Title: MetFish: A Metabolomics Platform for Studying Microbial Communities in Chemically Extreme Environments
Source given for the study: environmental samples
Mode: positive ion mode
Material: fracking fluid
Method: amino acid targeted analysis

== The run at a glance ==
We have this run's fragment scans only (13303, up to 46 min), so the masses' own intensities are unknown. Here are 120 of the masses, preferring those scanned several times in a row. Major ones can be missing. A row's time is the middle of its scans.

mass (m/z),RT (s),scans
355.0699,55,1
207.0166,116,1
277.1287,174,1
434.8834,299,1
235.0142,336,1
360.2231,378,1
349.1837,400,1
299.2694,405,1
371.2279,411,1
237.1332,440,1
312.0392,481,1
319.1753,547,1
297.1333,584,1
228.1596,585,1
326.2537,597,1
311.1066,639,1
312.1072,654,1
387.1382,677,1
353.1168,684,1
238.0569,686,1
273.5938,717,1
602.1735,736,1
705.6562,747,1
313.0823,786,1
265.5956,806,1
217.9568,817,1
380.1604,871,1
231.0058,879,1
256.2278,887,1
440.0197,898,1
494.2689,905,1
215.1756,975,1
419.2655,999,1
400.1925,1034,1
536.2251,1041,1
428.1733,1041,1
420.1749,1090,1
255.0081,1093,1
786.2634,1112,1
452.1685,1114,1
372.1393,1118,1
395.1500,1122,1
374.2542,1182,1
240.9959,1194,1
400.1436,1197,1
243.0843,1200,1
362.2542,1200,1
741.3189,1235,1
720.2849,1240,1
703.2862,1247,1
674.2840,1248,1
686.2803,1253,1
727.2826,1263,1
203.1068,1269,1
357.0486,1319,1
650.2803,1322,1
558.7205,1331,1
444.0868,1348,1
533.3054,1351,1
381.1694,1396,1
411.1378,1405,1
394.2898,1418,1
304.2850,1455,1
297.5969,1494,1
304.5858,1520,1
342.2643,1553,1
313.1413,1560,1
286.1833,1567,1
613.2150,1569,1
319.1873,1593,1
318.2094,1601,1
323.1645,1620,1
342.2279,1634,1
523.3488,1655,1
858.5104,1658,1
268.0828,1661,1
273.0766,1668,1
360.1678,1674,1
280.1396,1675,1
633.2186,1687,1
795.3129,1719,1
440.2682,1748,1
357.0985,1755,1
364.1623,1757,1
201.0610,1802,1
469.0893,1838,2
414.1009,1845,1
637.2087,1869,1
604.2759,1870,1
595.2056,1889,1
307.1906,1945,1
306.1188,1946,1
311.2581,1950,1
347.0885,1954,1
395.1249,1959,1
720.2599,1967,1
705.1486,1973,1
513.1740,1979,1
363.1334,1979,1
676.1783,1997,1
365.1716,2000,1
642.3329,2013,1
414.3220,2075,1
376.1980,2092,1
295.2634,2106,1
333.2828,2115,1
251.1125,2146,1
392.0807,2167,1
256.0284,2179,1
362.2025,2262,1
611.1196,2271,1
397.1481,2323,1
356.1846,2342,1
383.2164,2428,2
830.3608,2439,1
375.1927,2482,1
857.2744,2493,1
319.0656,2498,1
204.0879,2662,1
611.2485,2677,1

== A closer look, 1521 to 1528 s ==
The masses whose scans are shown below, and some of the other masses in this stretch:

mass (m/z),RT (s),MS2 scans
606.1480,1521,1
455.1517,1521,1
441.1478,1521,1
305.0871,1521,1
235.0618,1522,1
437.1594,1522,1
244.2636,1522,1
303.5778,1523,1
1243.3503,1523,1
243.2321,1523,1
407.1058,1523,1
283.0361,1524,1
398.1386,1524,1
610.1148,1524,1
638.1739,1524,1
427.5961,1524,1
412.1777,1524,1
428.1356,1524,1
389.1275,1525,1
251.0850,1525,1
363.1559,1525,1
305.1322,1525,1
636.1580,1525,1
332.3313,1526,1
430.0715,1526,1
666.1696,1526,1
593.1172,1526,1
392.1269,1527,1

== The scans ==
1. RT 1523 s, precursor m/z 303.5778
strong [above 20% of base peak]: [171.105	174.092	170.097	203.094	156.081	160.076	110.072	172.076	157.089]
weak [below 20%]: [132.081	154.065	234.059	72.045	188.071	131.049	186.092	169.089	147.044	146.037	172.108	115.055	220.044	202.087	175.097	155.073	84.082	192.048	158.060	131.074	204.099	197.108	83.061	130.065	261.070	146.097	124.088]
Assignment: Small ions: 84.082 C5H10N+, 83.061 C4H7N2+, 72.045 C3H6NO+.

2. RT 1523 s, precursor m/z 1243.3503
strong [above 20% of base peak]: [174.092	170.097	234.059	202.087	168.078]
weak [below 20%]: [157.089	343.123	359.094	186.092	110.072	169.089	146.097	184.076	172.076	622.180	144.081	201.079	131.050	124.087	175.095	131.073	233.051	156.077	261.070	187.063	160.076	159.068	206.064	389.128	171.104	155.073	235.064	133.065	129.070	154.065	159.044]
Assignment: Small ions: 156.077 C6H10N3O2+, 146.097 C10H12N+, 144.081 C10H10N+, 124.087 C6H10N3+, 110.072 C5H8N3+. Often a marker: 110.072 (histidine immonium); isomers are possible.

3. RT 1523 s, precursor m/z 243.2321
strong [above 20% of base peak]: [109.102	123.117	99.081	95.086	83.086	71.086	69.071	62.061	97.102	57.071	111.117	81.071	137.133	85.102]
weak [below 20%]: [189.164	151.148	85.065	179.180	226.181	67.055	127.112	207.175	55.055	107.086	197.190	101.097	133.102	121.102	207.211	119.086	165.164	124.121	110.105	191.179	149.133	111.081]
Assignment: Fragments: 123.117 C9H15+, 109.102 C8H13+. Ion C15H31O2+, likely [M+H]+ of C15H30O2; structure open.

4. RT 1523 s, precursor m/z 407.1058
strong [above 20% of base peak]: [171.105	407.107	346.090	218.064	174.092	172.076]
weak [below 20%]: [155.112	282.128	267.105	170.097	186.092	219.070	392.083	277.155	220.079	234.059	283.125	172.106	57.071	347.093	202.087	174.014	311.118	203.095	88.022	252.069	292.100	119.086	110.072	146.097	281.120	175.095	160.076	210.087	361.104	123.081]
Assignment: Small ions: 57.071 C4H9+.

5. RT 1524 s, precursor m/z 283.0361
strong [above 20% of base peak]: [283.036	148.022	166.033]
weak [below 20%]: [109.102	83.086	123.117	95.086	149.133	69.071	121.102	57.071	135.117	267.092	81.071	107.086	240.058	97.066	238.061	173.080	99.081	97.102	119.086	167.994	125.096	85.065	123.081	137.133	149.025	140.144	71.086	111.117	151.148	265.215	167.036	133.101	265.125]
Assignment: Assigned ions: 167.994 C7H6NS2+, 148.022 C8H6NS+. Ion C15H11N2S2+, likely [M+H]+ of C15H10N2S2; structure open.

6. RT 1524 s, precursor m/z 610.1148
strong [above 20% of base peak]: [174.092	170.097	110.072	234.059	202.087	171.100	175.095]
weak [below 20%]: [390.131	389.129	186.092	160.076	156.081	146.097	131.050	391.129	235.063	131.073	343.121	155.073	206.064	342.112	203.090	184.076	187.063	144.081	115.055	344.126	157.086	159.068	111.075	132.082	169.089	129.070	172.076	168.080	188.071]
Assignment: Small ions: 156.081 C11H10N+, 146.097 C10H12N+, 144.081 C10H10N+, 115.055 C9H7+, 110.072 C5H8N3+. Often a marker: 110.072 (histidine immonium); isomers are possible.

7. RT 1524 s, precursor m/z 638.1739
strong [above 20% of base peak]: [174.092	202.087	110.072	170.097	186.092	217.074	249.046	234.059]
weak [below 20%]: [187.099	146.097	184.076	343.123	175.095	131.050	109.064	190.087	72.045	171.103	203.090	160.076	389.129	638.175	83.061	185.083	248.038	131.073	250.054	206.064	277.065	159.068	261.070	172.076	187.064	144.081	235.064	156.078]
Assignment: Assigned product ions: 234.059 C6H15Cl2FN3O+, 146.097 C10H12N+, 131.050 C9H7O+, 110.072 C5H8N3+. Ion C32H31Cl2FN5O4+, likely [M+H]+ of C32H30Cl2FN5O4; structure open.

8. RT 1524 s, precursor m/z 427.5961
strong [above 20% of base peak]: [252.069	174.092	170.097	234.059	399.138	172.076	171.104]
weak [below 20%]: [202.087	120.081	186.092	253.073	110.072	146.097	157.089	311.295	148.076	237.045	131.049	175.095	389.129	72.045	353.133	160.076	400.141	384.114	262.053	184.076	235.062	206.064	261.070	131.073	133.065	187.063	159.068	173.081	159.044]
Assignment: Small ions: 146.097 C10H12N+, 120.081 C8H10N+, 110.072 C5H8N3+, 72.045 C3H6NO+. Often a marker: 120.081 (phenylalanine immonium); isomers are possible.

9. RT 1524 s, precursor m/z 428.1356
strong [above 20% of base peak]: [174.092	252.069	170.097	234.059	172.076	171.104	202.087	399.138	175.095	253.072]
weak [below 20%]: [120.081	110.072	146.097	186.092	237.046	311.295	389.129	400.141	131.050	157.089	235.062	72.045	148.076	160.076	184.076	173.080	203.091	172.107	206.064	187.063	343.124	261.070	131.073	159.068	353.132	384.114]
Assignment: Neutral losses: CO to 400.141. Small ions: 146.097 C10H12N+, 120.081 C8H10N+, 110.072 C5H8N3+, 72.045 C3H6NO+. Often a marker: 120.081 (phenylalanine immonium), 110.072 (histidine immonium); isomers are possible.

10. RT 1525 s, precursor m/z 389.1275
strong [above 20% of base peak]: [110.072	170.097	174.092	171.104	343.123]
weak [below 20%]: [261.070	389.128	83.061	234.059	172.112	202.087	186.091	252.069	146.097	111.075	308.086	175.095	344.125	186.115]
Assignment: Neutral losses: CH2O2 to 343.123. Assigned ions: 343.123 C17H19N4O2S+, 261.070 C13H13N2O2S+, 110.072 C5H8N3+. Likely CN(C)c1cccc2c(S(=O)(=O)NC(Cc3cnc[nH]3)C(=O)O)cccc12 (C18H20N4O4S, [M+H]+). Class: Naphthalenes.
Ranked candidates for C18H20N4O4S [M+H]+: CN(C)c1cccc2c(S(=O)(=O)NC(Cc3cnc[nH]3)C(=O)O)cccc12: 72%; something else: 28%

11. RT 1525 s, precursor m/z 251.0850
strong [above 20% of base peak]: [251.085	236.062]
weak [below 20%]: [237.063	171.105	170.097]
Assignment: The ion is C12H15N2O2S+.

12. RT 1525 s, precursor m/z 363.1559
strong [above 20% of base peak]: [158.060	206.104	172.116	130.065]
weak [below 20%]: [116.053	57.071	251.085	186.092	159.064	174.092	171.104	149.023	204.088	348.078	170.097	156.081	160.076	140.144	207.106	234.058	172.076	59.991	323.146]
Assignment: Fragments: 206.104 C9H20NS2+, 172.116 C9H18NS+, 158.060 C10H8NO+. Ion C19H27N2OS2+, likely [M+H]+ of C19H26N2OS2; structure open. Class: Quinolines and derivatives.
Ranked candidates for C19H26N2OS2 [M+H]+: (8-hydroxyquinolin-7-yl)methyl N,N-dibutylcarbamodithioate, CCCCN(CCCC)C(=S)SCc1ccc2cccnc2c1O: 49%; something else: 51%

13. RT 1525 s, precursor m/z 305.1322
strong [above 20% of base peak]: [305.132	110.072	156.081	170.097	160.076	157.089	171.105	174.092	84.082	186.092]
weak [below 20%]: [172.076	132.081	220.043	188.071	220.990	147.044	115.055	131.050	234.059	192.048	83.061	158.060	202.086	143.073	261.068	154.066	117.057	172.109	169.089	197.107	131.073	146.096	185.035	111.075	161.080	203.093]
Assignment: Fragment formulas: 186.092 C12H12NO+, 160.076 C10H10NO+, 156.081 C11H10N+, 84.082 C5H10N+. Ion C16H21N2O2S+, likely [M+H]+ of C16H20N2O2S; structure open.
Ranked candidates for C16H20N2O2S [M+H]+: N,N-dimethyl-5-pyrrolidin-1-ylsulfonylnaphthalen-1-amine, CN(C)c1cccc2c(S(=O)(=O)N3CCCC3)cccc12: 38%; something else: 62%

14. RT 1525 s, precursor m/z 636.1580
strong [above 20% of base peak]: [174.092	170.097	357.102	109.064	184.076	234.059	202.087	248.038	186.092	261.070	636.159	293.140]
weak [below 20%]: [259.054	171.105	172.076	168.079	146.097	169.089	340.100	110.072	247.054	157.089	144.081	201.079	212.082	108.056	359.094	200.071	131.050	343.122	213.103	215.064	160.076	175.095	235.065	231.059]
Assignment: Small ions: 146.097 C10H12N+, 144.081 C10H10N+, 108.056 C5H6N3+.

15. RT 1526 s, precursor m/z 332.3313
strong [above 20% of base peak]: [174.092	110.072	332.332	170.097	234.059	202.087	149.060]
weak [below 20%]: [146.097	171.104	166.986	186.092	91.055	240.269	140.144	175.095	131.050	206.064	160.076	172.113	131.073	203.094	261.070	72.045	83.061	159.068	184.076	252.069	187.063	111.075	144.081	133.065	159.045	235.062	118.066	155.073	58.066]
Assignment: Small ions: 140.144 C9H18N+, 110.072 C5H8N3+, 91.055 C7H7+, 83.061 C4H7N2+, 72.045 C3H6NO+. Often a marker: 110.072 (histidine immonium); isomers are possible.

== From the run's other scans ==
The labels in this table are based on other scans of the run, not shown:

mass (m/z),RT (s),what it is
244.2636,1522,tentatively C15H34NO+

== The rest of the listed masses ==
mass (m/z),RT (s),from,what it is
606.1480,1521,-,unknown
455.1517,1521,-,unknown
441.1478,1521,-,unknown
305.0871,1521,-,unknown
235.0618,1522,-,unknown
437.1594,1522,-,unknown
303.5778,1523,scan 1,unknown
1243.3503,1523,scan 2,unknown
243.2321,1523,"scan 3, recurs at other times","probably C15H30O2 [M+H]+ (perhaps background, or a peak's tail)"
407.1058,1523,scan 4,unknown
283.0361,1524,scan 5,probably C15H10N2S2 [M+H]+
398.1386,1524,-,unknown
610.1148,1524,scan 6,unknown
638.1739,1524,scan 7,probably C32H30Cl2FN5O4 [M+H]+
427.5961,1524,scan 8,unknown
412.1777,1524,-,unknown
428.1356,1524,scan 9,unknown
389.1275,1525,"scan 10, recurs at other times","likely CN(C)c1cccc2c(S(=O)(=O)NC(Cc3cnc[nH]3)C(=O)O)cccc12, C18H20N4O4S [M+H]+ (perhaps background, or a peak's tail)"
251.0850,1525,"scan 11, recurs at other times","C12H15N2O2S+ (perhaps background, or a peak's tail)"
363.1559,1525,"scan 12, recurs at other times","probably C19H26N2OS2 [M+H]+ (perhaps background, or a peak's tail)"
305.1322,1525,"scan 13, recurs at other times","probably C16H20N2O2S [M+H]+ (perhaps background, or a peak's tail)"
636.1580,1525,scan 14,unknown
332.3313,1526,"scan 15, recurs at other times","unknown (perhaps background, or a peak's tail)"
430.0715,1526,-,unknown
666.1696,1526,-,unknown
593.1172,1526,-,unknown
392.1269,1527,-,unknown